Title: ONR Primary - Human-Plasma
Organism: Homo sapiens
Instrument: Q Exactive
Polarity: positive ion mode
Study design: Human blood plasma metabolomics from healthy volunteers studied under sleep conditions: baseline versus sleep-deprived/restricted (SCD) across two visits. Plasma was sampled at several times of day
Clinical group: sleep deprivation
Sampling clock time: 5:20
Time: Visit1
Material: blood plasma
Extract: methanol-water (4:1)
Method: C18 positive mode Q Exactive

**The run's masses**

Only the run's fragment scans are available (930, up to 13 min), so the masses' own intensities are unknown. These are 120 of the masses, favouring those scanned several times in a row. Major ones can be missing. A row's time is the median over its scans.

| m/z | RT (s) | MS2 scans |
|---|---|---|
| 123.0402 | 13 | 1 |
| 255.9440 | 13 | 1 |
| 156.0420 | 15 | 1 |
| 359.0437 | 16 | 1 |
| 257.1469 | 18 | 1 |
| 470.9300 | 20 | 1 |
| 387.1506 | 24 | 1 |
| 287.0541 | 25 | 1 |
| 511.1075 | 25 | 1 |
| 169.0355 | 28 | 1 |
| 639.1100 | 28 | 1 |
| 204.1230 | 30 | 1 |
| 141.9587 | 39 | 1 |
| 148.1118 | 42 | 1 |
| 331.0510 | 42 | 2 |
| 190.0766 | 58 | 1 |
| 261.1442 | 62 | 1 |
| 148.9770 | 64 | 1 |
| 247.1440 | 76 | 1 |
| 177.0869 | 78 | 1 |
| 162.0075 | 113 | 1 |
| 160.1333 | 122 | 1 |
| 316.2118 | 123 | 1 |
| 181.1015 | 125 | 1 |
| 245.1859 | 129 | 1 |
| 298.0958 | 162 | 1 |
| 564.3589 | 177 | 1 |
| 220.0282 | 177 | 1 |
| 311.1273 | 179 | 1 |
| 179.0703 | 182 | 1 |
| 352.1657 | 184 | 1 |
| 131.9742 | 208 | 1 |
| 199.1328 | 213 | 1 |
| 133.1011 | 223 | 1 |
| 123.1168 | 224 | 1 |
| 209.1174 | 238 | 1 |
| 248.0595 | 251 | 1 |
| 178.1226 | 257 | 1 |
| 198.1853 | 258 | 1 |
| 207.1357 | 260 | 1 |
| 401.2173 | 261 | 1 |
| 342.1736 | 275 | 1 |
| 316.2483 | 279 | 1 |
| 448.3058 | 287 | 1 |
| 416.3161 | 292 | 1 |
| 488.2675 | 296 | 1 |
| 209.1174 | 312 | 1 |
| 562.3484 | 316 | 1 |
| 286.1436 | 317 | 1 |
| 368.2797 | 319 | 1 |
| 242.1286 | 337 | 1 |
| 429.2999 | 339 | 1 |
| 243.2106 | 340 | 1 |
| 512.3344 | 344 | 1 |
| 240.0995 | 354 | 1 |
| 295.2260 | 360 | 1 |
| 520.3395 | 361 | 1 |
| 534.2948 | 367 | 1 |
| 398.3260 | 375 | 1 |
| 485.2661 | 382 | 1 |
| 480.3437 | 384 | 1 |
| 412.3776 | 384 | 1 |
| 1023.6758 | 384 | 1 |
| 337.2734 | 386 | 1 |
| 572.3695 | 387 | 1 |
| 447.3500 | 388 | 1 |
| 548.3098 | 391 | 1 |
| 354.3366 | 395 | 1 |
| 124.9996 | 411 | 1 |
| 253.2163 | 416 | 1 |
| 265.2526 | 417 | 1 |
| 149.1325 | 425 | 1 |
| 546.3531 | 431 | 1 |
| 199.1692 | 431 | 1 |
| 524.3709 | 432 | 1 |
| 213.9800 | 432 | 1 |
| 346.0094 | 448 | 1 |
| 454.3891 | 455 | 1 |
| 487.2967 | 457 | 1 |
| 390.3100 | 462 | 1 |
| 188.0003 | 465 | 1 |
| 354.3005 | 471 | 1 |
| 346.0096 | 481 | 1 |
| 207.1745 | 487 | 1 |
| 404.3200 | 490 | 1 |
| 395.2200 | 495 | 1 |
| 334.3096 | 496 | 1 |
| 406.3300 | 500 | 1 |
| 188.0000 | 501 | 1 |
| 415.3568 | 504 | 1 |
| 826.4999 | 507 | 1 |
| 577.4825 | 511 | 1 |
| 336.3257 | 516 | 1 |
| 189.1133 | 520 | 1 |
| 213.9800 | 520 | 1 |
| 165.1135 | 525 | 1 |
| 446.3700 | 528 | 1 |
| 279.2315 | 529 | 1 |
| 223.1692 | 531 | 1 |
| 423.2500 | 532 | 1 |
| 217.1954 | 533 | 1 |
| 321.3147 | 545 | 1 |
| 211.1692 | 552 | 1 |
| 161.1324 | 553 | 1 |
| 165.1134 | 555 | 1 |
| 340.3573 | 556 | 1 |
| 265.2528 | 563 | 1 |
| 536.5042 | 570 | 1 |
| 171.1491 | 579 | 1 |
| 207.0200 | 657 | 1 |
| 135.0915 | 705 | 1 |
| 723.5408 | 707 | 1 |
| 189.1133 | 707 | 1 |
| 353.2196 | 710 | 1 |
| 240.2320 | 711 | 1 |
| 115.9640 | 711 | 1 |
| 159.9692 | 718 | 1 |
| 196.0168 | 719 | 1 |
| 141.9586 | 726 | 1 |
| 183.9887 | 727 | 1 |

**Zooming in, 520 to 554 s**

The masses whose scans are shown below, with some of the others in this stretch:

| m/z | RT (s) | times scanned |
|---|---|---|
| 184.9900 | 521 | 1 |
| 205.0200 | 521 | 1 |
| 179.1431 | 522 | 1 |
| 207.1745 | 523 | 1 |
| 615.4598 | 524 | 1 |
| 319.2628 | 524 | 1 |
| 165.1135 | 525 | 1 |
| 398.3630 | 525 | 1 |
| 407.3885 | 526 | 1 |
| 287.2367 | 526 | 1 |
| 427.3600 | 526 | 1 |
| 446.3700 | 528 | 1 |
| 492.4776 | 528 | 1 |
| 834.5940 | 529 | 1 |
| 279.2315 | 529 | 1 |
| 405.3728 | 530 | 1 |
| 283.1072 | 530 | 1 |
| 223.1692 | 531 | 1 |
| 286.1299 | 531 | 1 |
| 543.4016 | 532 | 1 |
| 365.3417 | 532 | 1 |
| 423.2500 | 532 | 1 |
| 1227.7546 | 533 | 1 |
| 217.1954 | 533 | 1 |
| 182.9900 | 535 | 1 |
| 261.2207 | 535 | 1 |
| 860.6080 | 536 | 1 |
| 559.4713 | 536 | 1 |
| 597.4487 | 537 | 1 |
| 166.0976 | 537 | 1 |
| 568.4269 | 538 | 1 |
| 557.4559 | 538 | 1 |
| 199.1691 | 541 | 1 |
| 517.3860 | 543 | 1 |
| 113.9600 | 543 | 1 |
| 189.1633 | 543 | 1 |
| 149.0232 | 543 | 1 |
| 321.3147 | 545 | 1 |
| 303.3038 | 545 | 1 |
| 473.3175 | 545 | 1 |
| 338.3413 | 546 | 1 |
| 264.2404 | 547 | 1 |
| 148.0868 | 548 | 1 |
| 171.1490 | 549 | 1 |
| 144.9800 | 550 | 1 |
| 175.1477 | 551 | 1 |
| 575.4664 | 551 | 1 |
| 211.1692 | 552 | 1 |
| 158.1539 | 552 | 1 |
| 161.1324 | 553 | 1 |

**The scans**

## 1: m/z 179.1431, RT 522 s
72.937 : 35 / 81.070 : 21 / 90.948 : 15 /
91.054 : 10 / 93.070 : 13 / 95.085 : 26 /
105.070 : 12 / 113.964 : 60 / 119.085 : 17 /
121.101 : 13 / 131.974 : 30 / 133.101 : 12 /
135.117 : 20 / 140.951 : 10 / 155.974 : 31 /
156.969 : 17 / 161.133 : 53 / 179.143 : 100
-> Mass differences fit H2O to 161.133, C2H6O to 133.101. Peaks explained: 161.133 C12H17+, 135.117 C10H15+, 119.085 C9H11+, 95.085 C7H11+, 93.070 C7H9+, 81.070 C6H9+. Composition C12H19O+; not identified further.

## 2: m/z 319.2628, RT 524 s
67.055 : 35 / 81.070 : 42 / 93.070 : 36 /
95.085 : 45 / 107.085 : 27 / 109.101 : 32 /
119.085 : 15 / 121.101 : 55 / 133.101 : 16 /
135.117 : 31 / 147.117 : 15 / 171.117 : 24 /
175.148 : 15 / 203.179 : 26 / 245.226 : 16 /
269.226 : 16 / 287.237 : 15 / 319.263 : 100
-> Mass differences fit CH4O to 287.237. A weak lead: FA 20:3;O methyl ester, C21H36O3, [M+H-H2O]+.

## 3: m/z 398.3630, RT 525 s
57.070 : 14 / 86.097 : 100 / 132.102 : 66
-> Assigned ions: 132.102 C6H14NO2+, 86.097 C5H12N+, 57.070 C4H9+. Composition C24H48NO3+; not identified further. Class: Carboxylic acids and derivatives.
Possible structures for C24H47NO3 [M+H]+ (probability): 4-methyl-2-(octadecanoylamino)pentanoic acid, CCCCCCCCCCCCCCCCCC(=O)NC(CC(C)C)C(=O)O (6%); 3-methyl-2-(octadecanoylamino)pentanoic acid, CCCCCCCCCCCCCCCCCC(=O)NC(C(=O)O)C(C)CC (4%); 2-(octadecanoylamino)hexanoic acid, CCCCCCCCCCCCCCCCCC(=O)NC(CCCC)C(=O)O (4%); none of these (86%)

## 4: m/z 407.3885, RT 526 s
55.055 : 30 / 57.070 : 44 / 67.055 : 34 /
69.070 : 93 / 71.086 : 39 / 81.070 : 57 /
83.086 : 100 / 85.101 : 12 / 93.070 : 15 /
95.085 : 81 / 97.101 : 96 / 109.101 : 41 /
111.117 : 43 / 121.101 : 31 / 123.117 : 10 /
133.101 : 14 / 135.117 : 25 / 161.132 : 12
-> Peaks explained: 97.101 C7H13+, 83.086 C6H11+. Composition C27H51O2+; not identified further.

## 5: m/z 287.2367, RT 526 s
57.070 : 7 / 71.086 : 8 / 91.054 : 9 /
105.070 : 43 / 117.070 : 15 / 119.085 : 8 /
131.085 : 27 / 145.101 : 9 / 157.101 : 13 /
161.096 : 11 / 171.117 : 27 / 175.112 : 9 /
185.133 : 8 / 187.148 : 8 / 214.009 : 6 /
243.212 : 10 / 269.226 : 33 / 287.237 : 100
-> Composition C20H31O+; not identified further.

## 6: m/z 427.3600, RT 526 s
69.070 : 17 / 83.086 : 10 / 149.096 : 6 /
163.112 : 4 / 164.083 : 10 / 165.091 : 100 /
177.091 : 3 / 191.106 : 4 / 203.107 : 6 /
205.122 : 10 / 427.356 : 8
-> Fragments with one fitting formula: 165.091 C10H13O2+, 149.096 C10H13O+, 83.086 C6H11+, 69.070 C5H9+. Candidate ion formulas, none certain: C26H51O2S+, score 0.46.

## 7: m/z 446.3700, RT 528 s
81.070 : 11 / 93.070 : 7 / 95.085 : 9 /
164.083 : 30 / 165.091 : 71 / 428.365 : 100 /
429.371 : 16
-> Fragments with one fitting formula: 95.085 C7H11+, 93.070 C7H9+, 81.070 C6H9+.

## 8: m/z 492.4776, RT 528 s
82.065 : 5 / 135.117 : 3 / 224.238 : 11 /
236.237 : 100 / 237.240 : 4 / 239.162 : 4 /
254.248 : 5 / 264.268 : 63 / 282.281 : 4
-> Fragments: 264.268 C18H34N+, 254.248 C16H32NO+, 236.237 C16H30N+, 224.238 C15H30N+, 82.065 C5H8N+. ceramide; Cer 32:1;O2; C32H63NO3; [M+H-H2O]+.

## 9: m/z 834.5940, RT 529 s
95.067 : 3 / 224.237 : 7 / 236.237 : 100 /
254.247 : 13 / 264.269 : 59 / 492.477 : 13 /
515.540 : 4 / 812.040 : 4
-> Ion C44H84NO13+, likely [M+H]+ of C44H83NO13; structure open. Class: Sphingolipids.

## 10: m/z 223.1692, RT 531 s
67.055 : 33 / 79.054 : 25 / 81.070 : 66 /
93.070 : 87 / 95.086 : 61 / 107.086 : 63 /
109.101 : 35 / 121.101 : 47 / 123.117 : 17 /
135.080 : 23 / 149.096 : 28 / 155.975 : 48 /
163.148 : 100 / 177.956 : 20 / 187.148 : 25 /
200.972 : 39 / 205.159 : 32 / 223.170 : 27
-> Assigned product ions: 163.148 C12H19+, 93.070 C7H9+, 81.070 C6H9+. Composition C14H23O2+; not identified further.

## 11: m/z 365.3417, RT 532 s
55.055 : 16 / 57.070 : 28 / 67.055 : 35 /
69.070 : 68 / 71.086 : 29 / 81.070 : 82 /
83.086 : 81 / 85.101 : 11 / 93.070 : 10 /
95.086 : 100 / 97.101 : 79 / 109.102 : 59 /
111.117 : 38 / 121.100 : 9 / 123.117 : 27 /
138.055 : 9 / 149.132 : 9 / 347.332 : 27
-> Assigned product ions: 95.086 C7H11+, 81.070 C6H9+. Composition C24H45O2+; not identified further. Class: Fatty Acyls.

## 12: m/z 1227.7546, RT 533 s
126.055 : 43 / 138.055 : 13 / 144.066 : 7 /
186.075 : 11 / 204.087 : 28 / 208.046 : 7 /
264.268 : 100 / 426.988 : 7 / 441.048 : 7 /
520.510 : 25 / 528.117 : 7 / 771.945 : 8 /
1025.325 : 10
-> Fragment formulas: 264.268 C18H34N+, 126.055 C6H8NO2+. Ion C60H111N2O23+, likely [M+H]+ of C60H110N2O23; structure open. Class: Sphingolipids.
Possible structures for C60H110N2O23 [M+H]+ (probability): Gb4Cer d18:1/16:0, CCCCCCCCCCCCCC=CC(O)C(COC1OC(CO)C(OC2OC(CO)C(OC3OC(CO)C(O)C(OC4OC(CO)C(O)C(O)C4NC(C)=O)C3O)C(O)C2O)C(O)C1O)NC(=O)CCCCCCCCCCCCCCC (22%); iGb4Cer d18:1/16:0, CCCCCCCCCCCCCC=CC(O)C(COC1OC(CO)C(OC2OC(CO)C(O)C(OC3OC(CO)C(O)C(OC4OC(CO)C(O)C(O)C4NC(C)=O)C3O)C2O)C(O)C1O)NC(=O)CCCCCCCCCCCCCCC (4%); CCCCCCCCCCCCCC=CC(O)C(COC1OC(CO)C(OC2OC(CO)C(OC3OC(CO)C(O)C(O)C3NC(C)=O)C(OC3OC(CO)C(O)C(O)C3O)C2O)C(O)C1O)NC(=O)CCCCCCCCCCCCCCC (4%); CCCCCCCCCCCCCC=CC(O)C(COC1OC(CO)C(OC2OC(COC3OC(CO)C(O)C(O)C3NC(C)=O)C(O)C(OC3OC(CO)C(O)C(O)C3O)C2O)C(O)C1O)NC(=O)CCCCCCCCCCCCCCC (4%); none of these (66%)

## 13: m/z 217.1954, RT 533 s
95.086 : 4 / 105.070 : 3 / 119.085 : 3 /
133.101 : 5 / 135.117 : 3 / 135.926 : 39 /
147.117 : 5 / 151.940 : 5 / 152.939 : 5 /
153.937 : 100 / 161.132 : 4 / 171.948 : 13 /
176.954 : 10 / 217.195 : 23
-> Ion formula probably C16H25+. The call may need more than this one scan. Much of the strong signal is not assigned to this ion.

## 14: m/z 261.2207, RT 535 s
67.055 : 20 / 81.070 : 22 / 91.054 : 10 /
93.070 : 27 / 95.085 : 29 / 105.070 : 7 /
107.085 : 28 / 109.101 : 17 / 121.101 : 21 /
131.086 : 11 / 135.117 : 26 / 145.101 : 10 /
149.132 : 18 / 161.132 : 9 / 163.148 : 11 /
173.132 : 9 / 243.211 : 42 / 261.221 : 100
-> Fragment formulas: 243.211 C18H27+, 95.085 C7H11+. Composition C18H29O+; not identified further.

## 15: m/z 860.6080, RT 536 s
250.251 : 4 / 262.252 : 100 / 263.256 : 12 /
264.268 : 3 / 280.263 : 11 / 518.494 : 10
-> Fragments: 518.494 C34H64NO2+, 280.263 C18H34NO+, 262.252 C18H32N+. A weak lead: Hex2Cer 34:2;O2, C46H85NO13, [M+H]+.

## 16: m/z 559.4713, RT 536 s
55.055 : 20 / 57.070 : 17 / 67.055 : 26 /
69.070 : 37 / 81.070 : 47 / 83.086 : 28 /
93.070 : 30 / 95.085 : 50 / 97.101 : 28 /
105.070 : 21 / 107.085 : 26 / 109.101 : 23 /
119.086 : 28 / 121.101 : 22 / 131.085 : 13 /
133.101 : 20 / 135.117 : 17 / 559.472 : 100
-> Assigned ions: 95.085 C7H11+, 93.070 C7H9+, 81.070 C6H9+, 69.070 C5H9+. Ion formula probably C36H63O4+.

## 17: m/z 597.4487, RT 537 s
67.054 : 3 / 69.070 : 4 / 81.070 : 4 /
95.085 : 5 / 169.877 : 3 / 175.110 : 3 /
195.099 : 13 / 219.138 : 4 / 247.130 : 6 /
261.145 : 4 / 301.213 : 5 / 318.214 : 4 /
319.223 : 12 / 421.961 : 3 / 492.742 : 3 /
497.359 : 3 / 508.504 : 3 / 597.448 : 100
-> Fragments with one fitting formula: 95.085 C7H11+, 81.070 C6H9+, 69.070 C5H9+, 67.054 C5H7+.

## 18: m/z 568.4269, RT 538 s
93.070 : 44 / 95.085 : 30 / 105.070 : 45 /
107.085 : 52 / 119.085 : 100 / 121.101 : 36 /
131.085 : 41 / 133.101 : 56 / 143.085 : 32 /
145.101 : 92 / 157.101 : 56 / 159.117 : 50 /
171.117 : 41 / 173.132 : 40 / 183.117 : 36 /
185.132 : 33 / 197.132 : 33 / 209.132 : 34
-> Fragments with one fitting formula: 157.101 C12H13+, 145.101 C11H13+, 133.101 C10H13+, 119.085 C9H11+, 107.085 C8H11+. Candidate ion formulas, none certain: C36H59NO2P+, score 0.13.

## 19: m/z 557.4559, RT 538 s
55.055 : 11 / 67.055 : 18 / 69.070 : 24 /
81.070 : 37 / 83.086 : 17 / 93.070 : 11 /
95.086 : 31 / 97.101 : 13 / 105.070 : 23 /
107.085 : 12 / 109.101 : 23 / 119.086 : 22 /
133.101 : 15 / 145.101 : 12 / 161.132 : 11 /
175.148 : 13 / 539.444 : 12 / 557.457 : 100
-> Fragments: 119.086 C9H11+, 109.101 C8H13+, 105.070 C8H9+, 95.086 C7H11+, 81.070 C6H9+, 69.070 C5H9+. Composition C36H61O4+; not identified further.

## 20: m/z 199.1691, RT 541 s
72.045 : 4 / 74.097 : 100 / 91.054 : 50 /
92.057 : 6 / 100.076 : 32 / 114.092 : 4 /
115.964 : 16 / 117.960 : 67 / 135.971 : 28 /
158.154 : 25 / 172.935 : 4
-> Ion C12H23O2+, likely [M+H]+ of C12H22O2; structure open. Much of the strong signal is not assigned to this ion.

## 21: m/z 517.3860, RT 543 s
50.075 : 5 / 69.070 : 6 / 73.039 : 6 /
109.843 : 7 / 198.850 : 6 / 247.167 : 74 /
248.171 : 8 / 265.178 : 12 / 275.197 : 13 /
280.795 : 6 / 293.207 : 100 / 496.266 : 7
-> Fragments with one fitting formula: 69.070 C5H9+.

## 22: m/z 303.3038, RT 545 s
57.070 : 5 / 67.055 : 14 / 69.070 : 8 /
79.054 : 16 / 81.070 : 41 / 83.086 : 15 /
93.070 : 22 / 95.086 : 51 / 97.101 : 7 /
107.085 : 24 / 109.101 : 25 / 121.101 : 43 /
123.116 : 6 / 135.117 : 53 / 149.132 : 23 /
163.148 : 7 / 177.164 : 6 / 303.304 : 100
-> Composition C22H39+; not identified further. Possibly formed in the source.

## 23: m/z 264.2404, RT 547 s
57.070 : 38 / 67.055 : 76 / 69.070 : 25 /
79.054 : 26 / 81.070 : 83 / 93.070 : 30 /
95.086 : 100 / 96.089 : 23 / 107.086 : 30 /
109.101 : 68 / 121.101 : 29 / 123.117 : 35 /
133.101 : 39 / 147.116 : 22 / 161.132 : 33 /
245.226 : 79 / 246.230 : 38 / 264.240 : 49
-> Fragments with one fitting formula: 69.070 C5H9+, 57.070 C4H9+.

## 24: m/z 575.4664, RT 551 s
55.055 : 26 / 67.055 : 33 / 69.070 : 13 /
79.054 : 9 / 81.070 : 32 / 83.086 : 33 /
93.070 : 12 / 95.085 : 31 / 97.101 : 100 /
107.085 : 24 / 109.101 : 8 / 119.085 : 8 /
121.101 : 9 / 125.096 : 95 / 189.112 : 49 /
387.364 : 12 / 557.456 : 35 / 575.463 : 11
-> Assigned product ions: 125.096 C8H13O+, 97.101 C7H13+. Ion formula probably C36H63O5+.

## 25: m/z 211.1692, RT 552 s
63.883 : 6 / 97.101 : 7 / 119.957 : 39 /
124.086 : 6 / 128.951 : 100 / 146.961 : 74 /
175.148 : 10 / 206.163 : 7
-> Reads as inorganic or metal-containing ion.

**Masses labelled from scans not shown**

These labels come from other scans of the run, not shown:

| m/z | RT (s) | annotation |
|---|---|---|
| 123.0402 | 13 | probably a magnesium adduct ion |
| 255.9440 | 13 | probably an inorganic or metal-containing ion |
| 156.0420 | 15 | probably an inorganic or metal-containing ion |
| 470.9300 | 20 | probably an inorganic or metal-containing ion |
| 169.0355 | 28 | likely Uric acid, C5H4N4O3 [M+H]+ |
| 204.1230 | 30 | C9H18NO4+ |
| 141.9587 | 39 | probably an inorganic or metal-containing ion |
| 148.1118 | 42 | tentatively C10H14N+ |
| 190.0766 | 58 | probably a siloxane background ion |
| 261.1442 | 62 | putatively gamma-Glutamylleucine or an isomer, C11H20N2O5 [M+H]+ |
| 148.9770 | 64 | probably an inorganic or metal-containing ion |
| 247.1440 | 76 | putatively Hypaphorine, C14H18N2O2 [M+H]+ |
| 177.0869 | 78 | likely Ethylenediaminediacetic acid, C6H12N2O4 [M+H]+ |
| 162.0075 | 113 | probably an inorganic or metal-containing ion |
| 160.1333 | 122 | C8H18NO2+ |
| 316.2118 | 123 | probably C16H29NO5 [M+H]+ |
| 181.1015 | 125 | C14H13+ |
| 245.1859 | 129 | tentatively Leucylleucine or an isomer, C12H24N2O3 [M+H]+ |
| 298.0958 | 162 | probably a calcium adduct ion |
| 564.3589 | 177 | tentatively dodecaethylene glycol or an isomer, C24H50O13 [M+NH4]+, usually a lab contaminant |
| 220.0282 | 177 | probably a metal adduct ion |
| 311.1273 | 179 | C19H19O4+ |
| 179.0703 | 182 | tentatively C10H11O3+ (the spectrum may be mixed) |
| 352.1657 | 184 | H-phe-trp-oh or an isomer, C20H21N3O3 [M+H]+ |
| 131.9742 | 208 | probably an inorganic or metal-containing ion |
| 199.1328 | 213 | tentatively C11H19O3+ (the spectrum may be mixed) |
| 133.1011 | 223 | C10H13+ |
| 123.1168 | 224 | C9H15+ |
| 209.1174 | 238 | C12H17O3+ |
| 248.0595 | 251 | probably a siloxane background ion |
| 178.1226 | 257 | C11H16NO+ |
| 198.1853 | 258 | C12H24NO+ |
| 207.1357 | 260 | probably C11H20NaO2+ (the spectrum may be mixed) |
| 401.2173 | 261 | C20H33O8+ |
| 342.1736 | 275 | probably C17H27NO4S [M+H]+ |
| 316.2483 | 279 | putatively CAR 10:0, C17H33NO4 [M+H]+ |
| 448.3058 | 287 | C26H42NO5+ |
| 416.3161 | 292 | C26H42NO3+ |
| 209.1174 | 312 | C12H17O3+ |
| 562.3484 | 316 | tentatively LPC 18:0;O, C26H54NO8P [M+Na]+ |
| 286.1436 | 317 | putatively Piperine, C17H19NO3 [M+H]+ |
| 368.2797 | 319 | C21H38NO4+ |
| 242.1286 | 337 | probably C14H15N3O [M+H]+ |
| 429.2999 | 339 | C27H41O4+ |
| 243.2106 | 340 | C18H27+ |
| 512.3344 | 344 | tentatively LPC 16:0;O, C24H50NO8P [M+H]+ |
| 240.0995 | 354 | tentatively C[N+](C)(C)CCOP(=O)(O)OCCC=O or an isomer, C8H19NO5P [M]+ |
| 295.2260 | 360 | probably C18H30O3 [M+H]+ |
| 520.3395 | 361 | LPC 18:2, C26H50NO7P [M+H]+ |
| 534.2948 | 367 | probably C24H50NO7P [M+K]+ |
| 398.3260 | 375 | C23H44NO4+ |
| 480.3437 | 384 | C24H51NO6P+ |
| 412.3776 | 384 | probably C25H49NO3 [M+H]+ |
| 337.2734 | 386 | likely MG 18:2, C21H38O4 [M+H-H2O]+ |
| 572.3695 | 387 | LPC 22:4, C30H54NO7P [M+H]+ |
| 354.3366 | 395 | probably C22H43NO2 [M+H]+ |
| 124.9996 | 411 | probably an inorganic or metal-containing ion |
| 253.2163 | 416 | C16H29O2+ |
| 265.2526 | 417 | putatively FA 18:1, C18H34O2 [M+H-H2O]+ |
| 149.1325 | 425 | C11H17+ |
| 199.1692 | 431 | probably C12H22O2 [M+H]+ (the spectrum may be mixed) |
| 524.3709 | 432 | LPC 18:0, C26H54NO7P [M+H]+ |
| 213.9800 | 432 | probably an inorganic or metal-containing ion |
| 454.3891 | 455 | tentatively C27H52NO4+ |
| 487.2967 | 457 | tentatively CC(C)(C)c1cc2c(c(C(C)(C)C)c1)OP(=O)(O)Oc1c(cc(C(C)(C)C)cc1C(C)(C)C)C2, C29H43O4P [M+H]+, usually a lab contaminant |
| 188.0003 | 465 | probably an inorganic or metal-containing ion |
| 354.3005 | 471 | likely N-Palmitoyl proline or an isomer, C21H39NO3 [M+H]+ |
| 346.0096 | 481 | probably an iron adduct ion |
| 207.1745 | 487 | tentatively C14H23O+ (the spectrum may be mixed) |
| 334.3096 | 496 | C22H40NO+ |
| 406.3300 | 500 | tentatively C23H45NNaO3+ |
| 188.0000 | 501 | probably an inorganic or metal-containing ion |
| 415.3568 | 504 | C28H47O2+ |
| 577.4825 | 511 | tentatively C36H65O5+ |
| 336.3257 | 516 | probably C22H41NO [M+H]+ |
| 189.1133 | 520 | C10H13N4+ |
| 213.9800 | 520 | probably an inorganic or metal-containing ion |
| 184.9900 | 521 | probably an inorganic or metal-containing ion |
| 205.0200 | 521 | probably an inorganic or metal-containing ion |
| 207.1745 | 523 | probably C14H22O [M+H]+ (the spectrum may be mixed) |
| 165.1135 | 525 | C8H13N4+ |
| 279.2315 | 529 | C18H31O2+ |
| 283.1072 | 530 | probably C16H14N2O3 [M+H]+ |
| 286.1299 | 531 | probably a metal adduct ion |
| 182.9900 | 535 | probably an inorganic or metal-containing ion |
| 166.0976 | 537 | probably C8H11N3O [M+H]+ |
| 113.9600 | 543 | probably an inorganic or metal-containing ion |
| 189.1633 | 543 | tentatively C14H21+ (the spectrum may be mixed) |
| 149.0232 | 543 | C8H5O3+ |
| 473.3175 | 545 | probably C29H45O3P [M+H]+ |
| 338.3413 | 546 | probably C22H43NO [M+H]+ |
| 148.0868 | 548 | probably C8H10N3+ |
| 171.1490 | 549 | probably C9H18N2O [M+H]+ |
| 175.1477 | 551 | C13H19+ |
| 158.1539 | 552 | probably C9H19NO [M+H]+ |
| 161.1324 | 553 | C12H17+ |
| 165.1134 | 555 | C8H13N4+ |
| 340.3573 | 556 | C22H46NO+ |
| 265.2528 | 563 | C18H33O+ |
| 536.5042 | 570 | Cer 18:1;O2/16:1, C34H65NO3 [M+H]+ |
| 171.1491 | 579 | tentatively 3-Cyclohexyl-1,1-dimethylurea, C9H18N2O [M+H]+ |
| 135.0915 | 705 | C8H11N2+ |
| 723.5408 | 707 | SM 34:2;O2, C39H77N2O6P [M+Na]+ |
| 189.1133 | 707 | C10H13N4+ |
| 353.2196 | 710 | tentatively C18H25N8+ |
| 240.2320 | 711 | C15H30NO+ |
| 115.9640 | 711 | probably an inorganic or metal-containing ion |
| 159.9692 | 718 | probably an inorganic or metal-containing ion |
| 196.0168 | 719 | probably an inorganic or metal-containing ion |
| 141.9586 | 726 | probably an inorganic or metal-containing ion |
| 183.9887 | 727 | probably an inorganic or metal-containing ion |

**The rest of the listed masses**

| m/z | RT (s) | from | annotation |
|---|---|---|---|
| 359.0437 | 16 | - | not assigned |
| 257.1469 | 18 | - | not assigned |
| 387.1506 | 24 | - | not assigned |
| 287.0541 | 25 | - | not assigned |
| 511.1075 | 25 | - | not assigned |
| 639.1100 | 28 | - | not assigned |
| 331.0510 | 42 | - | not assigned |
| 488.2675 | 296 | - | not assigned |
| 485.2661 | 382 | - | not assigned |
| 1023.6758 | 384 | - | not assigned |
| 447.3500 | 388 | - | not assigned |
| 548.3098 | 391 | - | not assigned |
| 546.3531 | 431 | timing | probably [M+Na]+ of the molecule that gives 524.3709 (LPC 18:0) |
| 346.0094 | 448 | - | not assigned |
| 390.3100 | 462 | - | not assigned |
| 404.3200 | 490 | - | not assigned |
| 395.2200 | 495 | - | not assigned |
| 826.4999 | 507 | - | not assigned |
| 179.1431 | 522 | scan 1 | probably C12H19O+ |
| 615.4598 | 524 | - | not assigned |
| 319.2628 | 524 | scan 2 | tentatively FA 20:3;O methyl ester, C21H36O3 [M+H-H2O]+ |
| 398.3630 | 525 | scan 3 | C24H48NO3+ |
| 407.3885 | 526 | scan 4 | C27H51O2+ |
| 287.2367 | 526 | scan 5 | C20H31O+ |
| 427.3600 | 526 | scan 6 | not assigned |
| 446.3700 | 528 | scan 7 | not assigned |
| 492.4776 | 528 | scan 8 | Cer 32:1;O2, C32H63NO3 [M+H-H2O]+ |
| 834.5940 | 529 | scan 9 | probably C44H83NO13 [M+H]+ |
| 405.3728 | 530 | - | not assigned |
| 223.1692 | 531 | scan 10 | C14H23O2+ |
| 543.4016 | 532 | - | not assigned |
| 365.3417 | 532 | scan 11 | C24H45O2+ |
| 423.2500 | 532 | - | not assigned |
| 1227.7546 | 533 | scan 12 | probably C60H110N2O23 [M+H]+ |
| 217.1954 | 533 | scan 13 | tentatively C16H25+ (the spectrum may be mixed) |
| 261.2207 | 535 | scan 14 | C18H29O+ |
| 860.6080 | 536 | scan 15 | tentatively Hex2Cer 34:2;O2, C46H85NO13 [M+H]+ |
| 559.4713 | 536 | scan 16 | tentatively C36H63O4+ |
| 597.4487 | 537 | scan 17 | not assigned |
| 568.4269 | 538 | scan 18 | not assigned |
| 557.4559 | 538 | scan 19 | C36H61O4+ |
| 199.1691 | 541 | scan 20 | probably C12H22O2 [M+H]+ (the spectrum may be mixed) |
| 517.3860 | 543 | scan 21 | not assigned |
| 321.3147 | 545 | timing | probably [M+H-NH3]+ of the molecule that gives 338.3413 (C22H43NO) |
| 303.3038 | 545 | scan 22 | C22H39+ |
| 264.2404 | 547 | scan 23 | not assigned |
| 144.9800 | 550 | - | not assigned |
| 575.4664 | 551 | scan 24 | tentatively C36H63O5+ |
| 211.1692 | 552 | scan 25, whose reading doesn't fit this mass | not assigned |
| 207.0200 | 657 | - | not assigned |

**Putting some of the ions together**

- At 432 s, 2 masses probably come from one molecule, LPC 18:0 (C26H54NO7P): 524.3709 [M+H]+ and 546.3531 [M+Na]+.
- At 546 s, 2 masses probably come from one molecule, C22H43NO: 338.3413 [M+H]+ and 321.3147 [M+H-NH3]+.